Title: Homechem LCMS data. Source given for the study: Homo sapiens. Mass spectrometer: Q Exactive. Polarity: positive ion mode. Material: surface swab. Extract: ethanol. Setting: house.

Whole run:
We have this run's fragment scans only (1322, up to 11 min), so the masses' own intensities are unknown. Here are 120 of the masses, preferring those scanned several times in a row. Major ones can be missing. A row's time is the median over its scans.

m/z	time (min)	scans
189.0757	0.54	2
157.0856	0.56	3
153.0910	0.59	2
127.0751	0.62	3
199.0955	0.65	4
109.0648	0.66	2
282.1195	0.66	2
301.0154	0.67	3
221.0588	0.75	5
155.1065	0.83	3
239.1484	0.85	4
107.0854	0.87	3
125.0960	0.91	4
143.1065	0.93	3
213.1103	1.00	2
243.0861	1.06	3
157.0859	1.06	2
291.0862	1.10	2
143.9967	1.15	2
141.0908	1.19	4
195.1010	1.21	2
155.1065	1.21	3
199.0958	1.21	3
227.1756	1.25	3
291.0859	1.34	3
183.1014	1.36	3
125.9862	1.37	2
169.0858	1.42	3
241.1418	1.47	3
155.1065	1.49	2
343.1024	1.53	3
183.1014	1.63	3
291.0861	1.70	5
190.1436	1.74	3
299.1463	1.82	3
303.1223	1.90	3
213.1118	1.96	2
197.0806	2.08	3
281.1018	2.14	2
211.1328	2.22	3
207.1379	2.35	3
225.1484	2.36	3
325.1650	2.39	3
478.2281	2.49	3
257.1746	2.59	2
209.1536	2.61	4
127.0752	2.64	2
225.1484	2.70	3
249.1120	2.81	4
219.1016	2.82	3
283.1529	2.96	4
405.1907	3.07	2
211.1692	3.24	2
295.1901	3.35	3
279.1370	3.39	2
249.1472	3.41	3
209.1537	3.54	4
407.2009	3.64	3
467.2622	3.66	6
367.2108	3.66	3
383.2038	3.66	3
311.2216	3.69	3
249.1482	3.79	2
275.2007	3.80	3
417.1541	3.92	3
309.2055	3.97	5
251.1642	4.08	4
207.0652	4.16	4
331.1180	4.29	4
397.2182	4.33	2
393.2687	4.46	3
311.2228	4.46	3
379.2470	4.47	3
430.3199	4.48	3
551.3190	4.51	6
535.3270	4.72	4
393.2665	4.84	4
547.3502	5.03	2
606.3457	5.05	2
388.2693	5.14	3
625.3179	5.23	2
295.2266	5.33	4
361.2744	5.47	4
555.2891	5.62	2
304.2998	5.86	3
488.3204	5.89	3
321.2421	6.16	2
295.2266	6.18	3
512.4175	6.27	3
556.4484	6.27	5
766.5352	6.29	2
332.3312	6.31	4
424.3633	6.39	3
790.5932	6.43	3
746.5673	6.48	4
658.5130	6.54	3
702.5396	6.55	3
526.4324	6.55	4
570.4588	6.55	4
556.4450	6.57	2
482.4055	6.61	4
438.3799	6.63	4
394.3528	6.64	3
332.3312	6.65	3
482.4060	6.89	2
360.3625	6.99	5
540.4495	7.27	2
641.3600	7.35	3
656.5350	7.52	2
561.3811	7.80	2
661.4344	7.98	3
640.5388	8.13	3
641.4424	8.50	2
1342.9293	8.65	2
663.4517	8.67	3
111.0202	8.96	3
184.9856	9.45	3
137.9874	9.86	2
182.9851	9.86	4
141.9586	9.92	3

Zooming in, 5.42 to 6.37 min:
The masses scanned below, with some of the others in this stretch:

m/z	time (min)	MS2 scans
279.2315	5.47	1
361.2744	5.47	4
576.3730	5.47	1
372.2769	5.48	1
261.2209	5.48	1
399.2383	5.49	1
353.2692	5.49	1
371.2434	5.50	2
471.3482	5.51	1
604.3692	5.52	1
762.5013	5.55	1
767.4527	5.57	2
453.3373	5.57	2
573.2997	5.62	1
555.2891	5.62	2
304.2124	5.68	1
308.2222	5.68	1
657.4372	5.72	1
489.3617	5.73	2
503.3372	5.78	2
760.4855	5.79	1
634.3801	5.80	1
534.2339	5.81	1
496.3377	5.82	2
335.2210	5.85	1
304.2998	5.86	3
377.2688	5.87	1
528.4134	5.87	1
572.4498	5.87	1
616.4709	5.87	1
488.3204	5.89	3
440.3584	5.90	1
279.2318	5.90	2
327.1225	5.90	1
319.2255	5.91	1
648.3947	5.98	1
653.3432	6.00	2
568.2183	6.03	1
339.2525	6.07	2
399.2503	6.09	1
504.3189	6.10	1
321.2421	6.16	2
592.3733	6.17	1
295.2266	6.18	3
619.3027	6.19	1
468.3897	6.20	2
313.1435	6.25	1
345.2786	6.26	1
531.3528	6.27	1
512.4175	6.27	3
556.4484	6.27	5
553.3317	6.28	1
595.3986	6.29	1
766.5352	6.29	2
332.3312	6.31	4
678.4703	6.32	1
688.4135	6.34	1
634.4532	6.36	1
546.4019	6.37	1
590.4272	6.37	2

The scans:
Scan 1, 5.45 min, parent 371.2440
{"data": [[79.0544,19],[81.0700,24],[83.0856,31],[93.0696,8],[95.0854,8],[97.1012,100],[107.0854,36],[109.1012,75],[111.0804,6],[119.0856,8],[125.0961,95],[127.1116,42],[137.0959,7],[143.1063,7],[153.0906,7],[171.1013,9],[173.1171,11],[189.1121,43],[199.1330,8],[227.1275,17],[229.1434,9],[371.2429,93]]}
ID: C20H35O6+; most likely C20H34O6 as [M+H]+. No structure assigned. Estimated probability 0.80.
Peak assignments:
- m/z 79.0544 C6H7+
- m/z 81.0700 C6H9+
- m/z 83.0856 C6H11+
- m/z 93.0696 C7H9+
- m/z 95.0854 C7H11+
- m/z 97.1012 C7H13+
- m/z 107.0854 C8H11+
- m/z 109.1012 C8H13+
- m/z 111.0804 C7H11O+
- m/z 119.0856 C9H11+
- m/z 125.0961 C8H13O+
- m/z 127.1116 C8H15O+
- m/z 137.0959 C9H13O+
- m/z 143.1063 C8H15O2+
- m/z 153.0906 C9H13O2+
- m/z 171.1013 C9H15O3+
- m/z 173.1171 C9H17O3+
- m/z 189.1121 C9H17O4+
- m/z 199.1330 C11H19O3+
- m/z 227.1275 C12H19O4+
- m/z 229.1434 C12H21O4+
- m/z 371.2429 C20H35O6+ precursor

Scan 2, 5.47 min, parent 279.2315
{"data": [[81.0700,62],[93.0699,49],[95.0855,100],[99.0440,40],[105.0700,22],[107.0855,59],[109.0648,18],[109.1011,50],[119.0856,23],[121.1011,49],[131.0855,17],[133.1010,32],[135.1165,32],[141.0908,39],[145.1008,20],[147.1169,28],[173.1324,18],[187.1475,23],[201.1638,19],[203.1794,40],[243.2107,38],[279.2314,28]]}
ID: Probably FA 18:3, C18H30O2, as [M+H]+. Estimated probability 0.79.
Peak assignments:
- m/z 81.0700 C6H9+
- m/z 93.0699 C7H9+
- m/z 95.0855 C7H11+
- m/z 99.0440 C5H7O2+
- m/z 105.0700 C8H9+
- m/z 107.0855 C8H11+
- m/z 109.0648 C7H9O+
- m/z 109.1011 C8H13+
- m/z 119.0856 C9H11+
- m/z 121.1011 C9H13+
- m/z 131.0855 C10H11+
- m/z 133.1010 C10H13+
- m/z 135.1165 C10H15+
- m/z 141.0908 C8H13O2+
- m/z 145.1008 C11H13+
- m/z 147.1169 C11H15+
- m/z 201.1638 C15H21+
- m/z 203.1794 C15H23+
- m/z 243.2107 C18H27+
- m/z 279.2314 C18H31O2+ precursor

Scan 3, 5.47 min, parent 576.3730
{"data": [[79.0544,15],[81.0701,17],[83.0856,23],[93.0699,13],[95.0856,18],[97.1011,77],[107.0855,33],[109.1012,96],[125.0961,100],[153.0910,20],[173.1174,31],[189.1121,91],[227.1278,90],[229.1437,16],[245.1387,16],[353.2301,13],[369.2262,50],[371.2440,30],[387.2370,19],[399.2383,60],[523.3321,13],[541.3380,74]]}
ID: Ion formula probably C29H54NO10+.
Peak assignments:
- m/z 79.0544 C6H7+
- m/z 81.0701 C6H9+
- m/z 83.0856 C6H11+
- m/z 93.0699 C7H9+
- m/z 95.0856 C7H11+
- m/z 97.1011 C7H13+
- m/z 107.0855 C8H11+
- m/z 109.1012 C8H13+
- m/z 125.0961 C8H13O+
- m/z 153.0910 C9H13O2+
- m/z 173.1174 C9H17O3+
- m/z 189.1121 C9H17O4+
- m/z 227.1278 C12H19O4+
- m/z 229.1437 C12H21O4+
- m/z 245.1387 C12H21O5+
- m/z 369.2262 C20H33O6+
- m/z 371.2440 C20H35O6+
- m/z 387.2370 C20H35O7+
- m/z 399.2383 C21H35O7+
- m/z 541.3380 C29H49O9+

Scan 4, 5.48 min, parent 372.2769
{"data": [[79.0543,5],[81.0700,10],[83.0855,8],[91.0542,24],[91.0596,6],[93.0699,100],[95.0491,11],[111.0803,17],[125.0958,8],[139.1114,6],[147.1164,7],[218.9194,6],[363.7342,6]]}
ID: Fragments with one fitting formula: 147.1164 C11H15+, 139.1114 C9H15O+, 125.0958 C8H13O+, 111.0803 C7H11O+, 95.0491 C6H7O+, 93.0699 C7H9+, 91.0542 C7H7+, 83.0855 C6H11+, 81.0700 C6H9+, 79.0543 C6H7+.

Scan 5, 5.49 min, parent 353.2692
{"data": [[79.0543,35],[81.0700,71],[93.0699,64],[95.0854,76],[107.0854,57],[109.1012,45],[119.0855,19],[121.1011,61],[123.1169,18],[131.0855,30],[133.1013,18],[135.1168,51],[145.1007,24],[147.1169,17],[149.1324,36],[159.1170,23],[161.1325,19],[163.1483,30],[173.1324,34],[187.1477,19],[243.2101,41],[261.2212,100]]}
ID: A weak lead: MG 18:3, C21H36O4, [M+H]+. Estimated probability 0.57.
Peak assignments:
- m/z 79.0543 C6H7+
- m/z 81.0700 C6H9+
- m/z 93.0699 C7H9+
- m/z 95.0854 C7H11+
- m/z 107.0854 C8H11+
- m/z 109.1012 C8H13+
- m/z 119.0855 C9H11+
- m/z 121.1011 C9H13+
- m/z 123.1169 C9H15+
- m/z 131.0855 C10H11+
- m/z 133.1013 C10H13+
- m/z 135.1168 C10H15+
- m/z 145.1007 C11H13+
- m/z 147.1169 C11H15+
- m/z 149.1324 C11H17+
- m/z 159.1170 C12H15+
- m/z 161.1325 C12H17+
- m/z 163.1483 C12H19+
- m/z 173.1324 C13H17+
- m/z 187.1477 C14H19+
- m/z 243.2101 C18H27+
- m/z 261.2212 C18H29O+

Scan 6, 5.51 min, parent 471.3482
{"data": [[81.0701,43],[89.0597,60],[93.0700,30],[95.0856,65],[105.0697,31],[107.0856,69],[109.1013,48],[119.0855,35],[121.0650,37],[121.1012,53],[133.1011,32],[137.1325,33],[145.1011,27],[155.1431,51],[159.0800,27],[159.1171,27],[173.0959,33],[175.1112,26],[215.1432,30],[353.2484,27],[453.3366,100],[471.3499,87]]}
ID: Neutral losses: H2O to 453.3366. Fragments with one fitting formula: 159.1171 C12H15+, 155.1431 C10H19O+, 145.1011 C11H13+, 137.1325 C10H17+, 133.1011 C10H13+, 121.1012 C9H13+, 121.0650 C8H9O+, 119.0855 C9H11+, 109.1013 C8H13+, 107.0856 C8H11+, 105.0697 C8H9+, 95.0856 C7H11+, 93.0700 C7H9+, 89.0597 C4H9O2+, 81.0701 C6H9+. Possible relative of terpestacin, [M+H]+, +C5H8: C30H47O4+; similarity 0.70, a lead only.

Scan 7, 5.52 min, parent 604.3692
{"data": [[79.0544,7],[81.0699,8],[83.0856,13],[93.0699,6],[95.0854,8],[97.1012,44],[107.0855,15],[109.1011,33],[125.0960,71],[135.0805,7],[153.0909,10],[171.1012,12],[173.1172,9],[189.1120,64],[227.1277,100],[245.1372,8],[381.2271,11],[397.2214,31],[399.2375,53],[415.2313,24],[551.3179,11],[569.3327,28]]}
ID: Ion formula probably C30H54NO11+.
Peak assignments:
- m/z 79.0544 C6H7+
- m/z 81.0699 C6H9+
- m/z 83.0856 C6H11+
- m/z 93.0699 C7H9+
- m/z 95.0854 C7H11+
- m/z 97.1012 C7H13+
- m/z 107.0855 C8H11+
- m/z 109.1011 C8H13+
- m/z 125.0960 C8H13O+
- m/z 135.0805 C9H11O+
- m/z 153.0909 C9H13O2+
- m/z 171.1012 C9H15O3+
- m/z 173.1172 C9H17O3+
- m/z 189.1120 C9H17O4+
- m/z 227.1277 C12H19O4+
- m/z 381.2271 C21H33O6+
- m/z 397.2214 C21H33O7+
- m/z 399.2375 C21H35O7+
- m/z 415.2313 C21H35O8+
- m/z 569.3327 C30H49O10+

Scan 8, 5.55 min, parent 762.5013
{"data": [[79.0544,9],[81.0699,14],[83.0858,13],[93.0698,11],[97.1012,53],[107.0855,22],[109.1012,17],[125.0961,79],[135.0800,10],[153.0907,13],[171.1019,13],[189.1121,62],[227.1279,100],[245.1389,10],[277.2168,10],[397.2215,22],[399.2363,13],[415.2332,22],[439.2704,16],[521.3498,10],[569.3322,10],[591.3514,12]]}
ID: C39H72NO13+; most likely C39H68O13 as [M+NH4]+. No structure assigned. Estimated probability 0.75.
Peak assignments:
- m/z 79.0544 C6H7+
- m/z 81.0699 C6H9+
- m/z 83.0858 C6H11+
- m/z 93.0698 C7H9+
- m/z 97.1012 C7H13+
- m/z 107.0855 C8H11+
- m/z 109.1012 C8H13+
- m/z 125.0961 C8H13O+
- m/z 135.0800 C9H11O+
- m/z 153.0907 C9H13O2+
- m/z 171.1019 C9H15O3+
- m/z 189.1121 C9H17O4+
- m/z 227.1279 C12H19O4+
- m/z 245.1389 C12H21O5+
- m/z 277.2168 C18H29O2+
- m/z 397.2215 C21H33O7+
- m/z 399.2363 C21H35O7+
- m/z 415.2332 C21H35O8+
- m/z 439.2704 C24H39O7+

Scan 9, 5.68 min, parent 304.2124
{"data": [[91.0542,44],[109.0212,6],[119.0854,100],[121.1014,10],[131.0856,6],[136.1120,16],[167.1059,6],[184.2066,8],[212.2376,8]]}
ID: C15H30NO5+; most likely C15H26O5 as [M+NH4]+. No structure assigned. Estimated probability 0.73.
Peak assignments:
- m/z 91.0542 C7H7+
- m/z 119.0854 C9H11+
- m/z 121.1014 C9H13+
- m/z 131.0856 C10H11+
- m/z 167.1059 C10H15O2+
- m/z 184.2066 C12H26N+

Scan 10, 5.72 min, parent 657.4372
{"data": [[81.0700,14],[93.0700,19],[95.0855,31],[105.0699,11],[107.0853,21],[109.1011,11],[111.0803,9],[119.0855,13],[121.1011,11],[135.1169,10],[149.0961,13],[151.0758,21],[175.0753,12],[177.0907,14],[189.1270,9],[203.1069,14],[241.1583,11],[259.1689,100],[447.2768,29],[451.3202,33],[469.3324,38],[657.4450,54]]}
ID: Fragments with one fitting formula: 151.0758 C9H11O2+, 149.0961 C10H13O+, 135.1169 C10H15+, 121.1011 C9H13+, 119.0855 C9H11+, 111.0803 C7H11O+, 109.1011 C8H13+, 107.0853 C8H11+, 105.0699 C8H9+, 95.0855 C7H11+, 93.0700 C7H9+, 81.0700 C6H9+. Tentative formulas, best first: C39H61O8+, score 0.42.

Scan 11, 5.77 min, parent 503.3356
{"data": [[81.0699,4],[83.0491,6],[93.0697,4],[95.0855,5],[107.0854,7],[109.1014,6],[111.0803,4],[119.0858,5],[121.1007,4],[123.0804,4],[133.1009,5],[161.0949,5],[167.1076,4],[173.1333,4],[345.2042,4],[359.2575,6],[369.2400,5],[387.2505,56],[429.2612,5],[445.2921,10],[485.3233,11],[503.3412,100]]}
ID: Fragments with one fitting formula: 133.1009 C10H13+, 123.0804 C8H11O+, 121.1007 C9H13+, 119.0858 C9H11+, 111.0803 C7H11O+, 109.1014 C8H13+, 107.0854 C8H11+, 95.0855 C7H11+, 93.0697 C7H9+, 83.0491 C5H7O+, 81.0699 C6H9+. Tentative formulas, best first: C29H44N4NaO2+, score 0.09.

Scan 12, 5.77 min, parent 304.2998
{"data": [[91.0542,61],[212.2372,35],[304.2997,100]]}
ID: [M]+ of C21H38N: Benzododecinium, CCCCCCCCCCCC[N+](C)(C)Cc1ccccc1, or an isomer much like it. Estimated probability 0.97. Class: Benzene and substituted derivatives.
Peak assignments:
- m/z 91.0542 C7H7+
- m/z 212.2372 C14H30N+
- m/z 304.2997 C21H38N+ precursor

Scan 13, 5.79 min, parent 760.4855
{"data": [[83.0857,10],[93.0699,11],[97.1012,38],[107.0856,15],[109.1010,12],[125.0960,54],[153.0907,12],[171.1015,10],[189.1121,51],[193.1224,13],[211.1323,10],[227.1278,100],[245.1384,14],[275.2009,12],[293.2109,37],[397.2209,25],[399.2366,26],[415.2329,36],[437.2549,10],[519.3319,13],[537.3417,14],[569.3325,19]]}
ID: C39H70NO13+; most likely C39H66O13 as [M+NH4]+. No structure assigned. Estimated probability 0.87.
Peak assignments:
- m/z 83.0857 C6H11+
- m/z 93.0699 C7H9+
- m/z 97.1012 C7H13+
- m/z 107.0856 C8H11+
- m/z 109.1010 C8H13+
- m/z 125.0960 C8H13O+
- m/z 153.0907 C9H13O2+
- m/z 171.1015 C9H15O3+
- m/z 189.1121 C9H17O4+
- m/z 193.1224 C12H17O2+
- m/z 211.1323 C12H19O3+
- m/z 227.1278 C12H19O4+
- m/z 245.1384 C12H21O5+
- m/z 275.2009 C18H27O2+
- m/z 293.2109 C18H29O3+
- m/z 397.2209 C21H33O7+
- m/z 399.2366 C21H35O7+
- m/z 415.2329 C21H35O8+
- m/z 537.3417 C30H49O8+
- m/z 569.3325 C30H49O10+

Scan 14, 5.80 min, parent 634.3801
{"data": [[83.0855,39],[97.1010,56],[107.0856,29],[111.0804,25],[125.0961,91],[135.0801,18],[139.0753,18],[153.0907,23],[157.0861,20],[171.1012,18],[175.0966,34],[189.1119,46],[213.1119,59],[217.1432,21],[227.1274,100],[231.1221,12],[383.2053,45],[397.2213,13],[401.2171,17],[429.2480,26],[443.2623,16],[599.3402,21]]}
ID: C31H56NO12+; most likely C31H52O12 as [M+NH4]+. No structure assigned. Estimated probability 0.88.
Peak assignments:
- m/z 83.0855 C6H11+
- m/z 97.1010 C7H13+
- m/z 107.0856 C8H11+
- m/z 111.0804 C7H11O+
- m/z 125.0961 C8H13O+
- m/z 135.0801 C9H11O+
- m/z 139.0753 C8H11O2+
- m/z 153.0907 C9H13O2+
- m/z 157.0861 C8H13O3+
- m/z 171.1012 C9H15O3+
- m/z 175.0966 C8H15O4+
- m/z 189.1119 C9H17O4+
- m/z 213.1119 C11H17O4+
- m/z 217.1432 C11H21O4+
- m/z 227.1274 C12H19O4+
- m/z 231.1221 C11H19O5+
- m/z 383.2053 C20H31O7+
- m/z 397.2213 C21H33O7+
- m/z 401.2171 C20H33O8+
- m/z 429.2480 C22H37O8+
- m/z 443.2623 C23H39O8+

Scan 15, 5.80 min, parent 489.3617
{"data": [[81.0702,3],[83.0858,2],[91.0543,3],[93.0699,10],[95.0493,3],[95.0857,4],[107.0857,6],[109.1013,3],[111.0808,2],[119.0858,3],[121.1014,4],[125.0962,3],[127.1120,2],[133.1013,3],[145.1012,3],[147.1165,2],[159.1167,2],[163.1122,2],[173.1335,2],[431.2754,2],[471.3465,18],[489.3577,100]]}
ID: Fragments with one fitting formula: 163.1122 C11H15O+, 159.1167 C12H15+, 147.1165 C11H15+, 145.1012 C11H13+, 133.1013 C10H13+, 127.1120 C8H15O+, 125.0962 C8H13O+, 121.1014 C9H13+, 119.0858 C9H11+, 111.0808 C7H11O+, 109.1013 C8H13+, 107.0857 C8H11+, 95.0857 C7H11+, 95.0493 C6H7O+, 93.0699 C7H9+, 91.0543 C7H7+, 83.0858 C6H11+, 81.0702 C6H9+.

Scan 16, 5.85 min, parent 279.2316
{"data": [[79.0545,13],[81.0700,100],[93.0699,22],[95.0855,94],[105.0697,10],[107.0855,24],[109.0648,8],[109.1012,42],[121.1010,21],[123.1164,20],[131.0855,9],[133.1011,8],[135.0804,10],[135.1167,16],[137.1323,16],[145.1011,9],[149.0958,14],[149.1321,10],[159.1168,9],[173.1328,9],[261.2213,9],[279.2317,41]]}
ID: Probably FA 18:3, C18H30O2, as [M+H]+. Estimated probability 0.83.
Peak assignments:
- m/z 79.0545 C6H7+
- m/z 81.0700 C6H9+
- m/z 93.0699 C7H9+
- m/z 95.0855 C7H11+
- m/z 105.0697 C8H9+
- m/z 107.0855 C8H11+
- m/z 109.0648 C7H9O+
- m/z 109.1012 C8H13+
- m/z 121.1010 C9H13+
- m/z 123.1164 C9H15+
- m/z 131.0855 C10H11+
- m/z 133.1011 C10H13+
- m/z 135.0804 C9H11O+
- m/z 135.1167 C10H15+
- m/z 137.1323 C10H17+
- m/z 145.1011 C11H13+
- m/z 149.0958 C10H13O+
- m/z 149.1321 C11H17+
- m/z 261.2213 C18H29O+
- m/z 279.2317 C18H31O2+ precursor

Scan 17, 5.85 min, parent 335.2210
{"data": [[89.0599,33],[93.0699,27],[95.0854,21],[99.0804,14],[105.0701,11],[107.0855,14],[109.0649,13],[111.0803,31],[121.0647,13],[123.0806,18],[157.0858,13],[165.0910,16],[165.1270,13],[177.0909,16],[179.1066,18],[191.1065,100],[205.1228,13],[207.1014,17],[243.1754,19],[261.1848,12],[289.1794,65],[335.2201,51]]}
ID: C20H31O4+; most likely C20H30O4 as [M+H]+. No structure assigned. Estimated probability 0.86.
Peak assignments:
- m/z 93.0699 C7H9+
- m/z 95.0854 C7H11+
- m/z 99.0804 C6H11O+
- m/z 105.0701 C8H9+
- m/z 107.0855 C8H11+
- m/z 109.0649 C7H9O+
- m/z 111.0803 C7H11O+
- m/z 121.0647 C8H9O+
- m/z 123.0806 C8H11O+
- m/z 157.0858 C8H13O3+
- m/z 165.0910 C10H13O2+
- m/z 165.1270 C11H17O+
- m/z 177.0909 C11H13O2+
- m/z 179.1066 C11H15O2+
- m/z 191.1065 C12H15O2+
- m/z 205.1228 C13H17O2+
- m/z 207.1014 C12H15O3+
- m/z 261.1848 C17H25O2+
- m/z 289.1794 C18H25O3+
- m/z 335.2201 C20H31O4+ precursor

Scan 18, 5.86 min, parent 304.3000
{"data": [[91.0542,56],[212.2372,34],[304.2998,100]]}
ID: [M]+ of C21H38N: Benzododecinium, CCCCCCCCCCCC[N+](C)(C)Cc1ccccc1, or an isomer much like it. Estimated probability 0.97. Class: Benzene and substituted derivatives.
Peak assignments:
- m/z 91.0542 C7H7+
- m/z 212.2372 C14H30N+
- m/z 304.2998 C21H38N+ precursor

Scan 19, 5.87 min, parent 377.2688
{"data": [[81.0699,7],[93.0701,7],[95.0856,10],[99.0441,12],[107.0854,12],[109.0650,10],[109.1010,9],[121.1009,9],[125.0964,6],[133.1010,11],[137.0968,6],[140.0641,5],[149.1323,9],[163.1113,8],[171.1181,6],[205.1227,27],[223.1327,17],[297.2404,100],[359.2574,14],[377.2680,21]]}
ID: Neutral losses: H2O to 359.2574. Fragments with one fitting formula: 163.1113 C11H15O+, 149.1323 C11H17+, 133.1010 C10H13+, 125.0964 C8H13O+, 121.1009 C9H13+, 109.1010 C8H13+, 109.0650 C7H9O+, 107.0854 C8H11+, 99.0441 C5H7O2+, 95.0856 C7H11+, 93.0701 C7H9+, 81.0699 C6H9+.

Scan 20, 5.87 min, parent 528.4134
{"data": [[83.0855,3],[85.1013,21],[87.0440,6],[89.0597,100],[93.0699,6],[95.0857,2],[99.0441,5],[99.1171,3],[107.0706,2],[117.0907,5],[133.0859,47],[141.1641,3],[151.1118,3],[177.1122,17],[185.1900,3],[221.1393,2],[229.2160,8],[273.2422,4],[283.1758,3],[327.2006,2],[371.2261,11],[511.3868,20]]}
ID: Neutral losses: NH3 to 511.3868. Fragments with one fitting formula: 133.0859 C6H13O3+, 117.0907 C6H13O2+, 99.0441 C5H7O2+, 93.0699 C7H9+, 89.0597 C4H9O2+, 87.0440 C4H7O2+, 85.1013 C6H13+.

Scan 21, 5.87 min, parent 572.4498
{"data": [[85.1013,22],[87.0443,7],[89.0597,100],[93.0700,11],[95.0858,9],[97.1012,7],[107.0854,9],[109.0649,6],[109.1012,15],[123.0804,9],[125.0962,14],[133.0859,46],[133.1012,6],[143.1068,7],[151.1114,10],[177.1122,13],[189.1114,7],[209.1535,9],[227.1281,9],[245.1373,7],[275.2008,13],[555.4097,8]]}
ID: Fragments with one fitting formula: 151.1114 C10H15O+, 143.1068 C8H15O2+, 133.1012 C10H13+, 133.0859 C6H13O3+, 125.0962 C8H13O+, 123.0804 C8H11O+, 109.1012 C8H13+, 109.0649 C7H9O+, 107.0854 C8H11+, 97.1012 C7H13+, 95.0858 C7H11+, 93.0700 C7H9+, 89.0597 C4H9O2+, 87.0443 C4H7O2+, 85.1013 C6H13+. Tentative formulas, best first: C30H63NNaO7+, score 0.12.

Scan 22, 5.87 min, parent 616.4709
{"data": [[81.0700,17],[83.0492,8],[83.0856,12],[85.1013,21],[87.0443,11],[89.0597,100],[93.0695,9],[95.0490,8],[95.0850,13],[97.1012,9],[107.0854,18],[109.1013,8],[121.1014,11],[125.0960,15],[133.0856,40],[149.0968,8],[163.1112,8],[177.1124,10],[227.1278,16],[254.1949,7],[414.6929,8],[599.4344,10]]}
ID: Fragments with one fitting formula: 133.0856 C6H13O3+, 125.0960 C8H13O+, 121.1014 C9H13+, 109.1013 C8H13+, 107.0854 C8H11+, 97.1012 C7H13+, 95.0850 C7H11+, 95.0490 C6H7O+, 93.0695 C7H9+, 89.0597 C4H9O2+, 87.0443 C4H7O2+, 85.1013 C6H13+, 83.0856 C6H11+, 83.0492 C5H7O+, 81.0700 C6H9+.

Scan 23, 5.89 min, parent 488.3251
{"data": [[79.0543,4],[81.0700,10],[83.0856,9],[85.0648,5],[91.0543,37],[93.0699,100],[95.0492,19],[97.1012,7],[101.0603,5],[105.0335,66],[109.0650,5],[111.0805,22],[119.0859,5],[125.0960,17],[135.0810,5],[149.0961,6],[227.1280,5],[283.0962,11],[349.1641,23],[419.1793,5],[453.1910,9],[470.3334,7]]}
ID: Ion formula probably C22H50NO8S+. Another ion of the same compound would help confirm this. Estimated probability 0.51.
Peak assignments:
- m/z 79.0543 C6H7+
- m/z 81.0700 C6H9+
- m/z 83.0856 C6H11+
- m/z 85.0648 C5H9O+
- m/z 91.0543 C7H7+
- m/z 93.0699 C7H9+
- m/z 95.0492 C6H7O+
- m/z 97.1012 C7H13+
- m/z 101.0603 C5H9O2+
- m/z 105.0335 C7H5O+
- m/z 109.0650 C7H9O+
- m/z 111.0805 C7H11O+
- m/z 119.0859 C9H11+
- m/z 125.0960 C8H13O+
- m/z 135.0810 C9H11O+
- m/z 149.0961 C10H13O+
- m/z 227.1280 C12H19O4+

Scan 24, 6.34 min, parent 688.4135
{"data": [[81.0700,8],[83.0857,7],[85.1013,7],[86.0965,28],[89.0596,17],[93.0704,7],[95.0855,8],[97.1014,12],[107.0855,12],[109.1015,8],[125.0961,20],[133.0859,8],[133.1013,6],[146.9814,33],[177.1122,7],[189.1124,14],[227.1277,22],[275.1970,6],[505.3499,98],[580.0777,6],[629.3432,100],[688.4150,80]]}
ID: A weak lead: PC 25:1;O2, C33H64NO10P, [M+Na]+. A better scan would help confirm this. Estimated probability 0.70.
Peak assignments:
- m/z 81.0700 C6H9+
- m/z 83.0857 C6H11+
- m/z 85.1013 C6H13+
- m/z 86.0965 C5H12N+
- m/z 89.0596 C4H9O2+
- m/z 93.0704 C7H9+
- m/z 95.0855 C7H11+
- m/z 97.1014 C7H13+
- m/z 107.0855 C8H11+
- m/z 109.1015 C8H13+
- m/z 125.0961 C8H13O+
- m/z 133.0859 C6H13O3+
- m/z 133.1013 C10H13+
- m/z 146.9814 C2H5NaO4P+
- m/z 177.1122 C8H17O4+
- m/z 189.1124 C9H17O4+
- m/z 227.1277 C12H19O4+
- m/z 505.3499 C28H50NaO6+
- m/z 629.3432 C30H55NaO10P+
- m/z 688.4150 C33H64NNaO10P+ precursor

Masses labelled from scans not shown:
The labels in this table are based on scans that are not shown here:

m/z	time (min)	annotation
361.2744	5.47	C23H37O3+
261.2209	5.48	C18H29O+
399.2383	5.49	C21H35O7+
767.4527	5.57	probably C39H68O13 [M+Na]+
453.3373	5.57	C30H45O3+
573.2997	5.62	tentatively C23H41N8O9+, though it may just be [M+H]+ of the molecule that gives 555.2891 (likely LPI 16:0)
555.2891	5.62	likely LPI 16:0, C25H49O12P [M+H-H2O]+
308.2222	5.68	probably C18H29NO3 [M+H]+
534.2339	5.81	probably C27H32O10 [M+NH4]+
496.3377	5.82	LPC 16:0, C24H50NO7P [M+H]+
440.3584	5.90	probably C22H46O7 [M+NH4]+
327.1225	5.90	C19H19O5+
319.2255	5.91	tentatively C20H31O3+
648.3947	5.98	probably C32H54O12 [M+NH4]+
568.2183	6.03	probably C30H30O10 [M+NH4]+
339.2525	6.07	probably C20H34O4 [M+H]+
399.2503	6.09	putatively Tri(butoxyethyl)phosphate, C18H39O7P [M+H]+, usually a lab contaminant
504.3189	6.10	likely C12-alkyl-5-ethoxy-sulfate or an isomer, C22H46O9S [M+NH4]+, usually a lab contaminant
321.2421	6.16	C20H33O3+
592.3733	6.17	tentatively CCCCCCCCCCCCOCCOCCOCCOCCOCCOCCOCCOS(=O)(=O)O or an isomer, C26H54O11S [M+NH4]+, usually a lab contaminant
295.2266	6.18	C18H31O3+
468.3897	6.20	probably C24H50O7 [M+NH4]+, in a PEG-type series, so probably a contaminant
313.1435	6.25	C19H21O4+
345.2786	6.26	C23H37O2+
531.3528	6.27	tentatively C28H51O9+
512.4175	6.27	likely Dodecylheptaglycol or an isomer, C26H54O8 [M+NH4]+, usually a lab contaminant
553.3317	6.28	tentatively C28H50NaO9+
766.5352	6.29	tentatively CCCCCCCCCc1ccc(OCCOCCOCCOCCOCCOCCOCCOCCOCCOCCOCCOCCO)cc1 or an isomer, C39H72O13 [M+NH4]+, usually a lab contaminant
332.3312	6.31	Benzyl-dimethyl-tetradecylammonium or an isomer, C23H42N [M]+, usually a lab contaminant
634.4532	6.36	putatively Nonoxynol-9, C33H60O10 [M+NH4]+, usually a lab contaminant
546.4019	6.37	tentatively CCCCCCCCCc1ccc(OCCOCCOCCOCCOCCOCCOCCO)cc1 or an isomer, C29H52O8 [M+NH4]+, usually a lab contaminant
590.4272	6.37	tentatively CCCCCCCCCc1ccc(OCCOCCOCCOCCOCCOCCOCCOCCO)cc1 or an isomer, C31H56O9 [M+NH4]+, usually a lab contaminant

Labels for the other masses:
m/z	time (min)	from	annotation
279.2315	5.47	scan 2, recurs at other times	likely FA 18:3, C18H30O2 [M+H]+ (perhaps background, or a peak's tail)
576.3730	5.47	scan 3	tentatively C29H54NO10+
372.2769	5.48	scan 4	unknown
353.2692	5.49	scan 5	tentatively MG 18:3, C21H36O4 [M+H]+
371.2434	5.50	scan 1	probably C20H34O6 [M+H]+
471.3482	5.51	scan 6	unknown
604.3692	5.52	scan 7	tentatively C30H54NO11+
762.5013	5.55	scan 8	probably C39H68O13 [M+NH4]+
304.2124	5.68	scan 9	probably C15H26O5 [M+NH4]+
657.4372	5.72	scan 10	unknown
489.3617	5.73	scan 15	unknown
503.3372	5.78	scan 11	unknown
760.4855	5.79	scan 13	probably C39H66O13 [M+NH4]+
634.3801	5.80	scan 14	probably C31H52O12 [M+NH4]+
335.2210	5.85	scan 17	probably C20H30O4 [M+H]+
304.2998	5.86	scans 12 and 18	Benzododecinium or an isomer, C21H38N [M]+, usually a lab contaminant
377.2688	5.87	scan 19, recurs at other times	unknown (perhaps background, or a peak's tail)
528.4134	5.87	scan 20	unknown
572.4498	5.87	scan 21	unknown
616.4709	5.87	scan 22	unknown
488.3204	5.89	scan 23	tentatively C22H50NO8S+
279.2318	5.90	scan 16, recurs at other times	likely FA 18:3, C18H30O2 [M+H]+ (perhaps background, or a peak's tail)
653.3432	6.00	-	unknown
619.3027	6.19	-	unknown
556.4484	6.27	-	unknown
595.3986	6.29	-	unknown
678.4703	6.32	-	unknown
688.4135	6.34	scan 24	tentatively PC 25:1;O2, C33H64NO10P [M+Na]+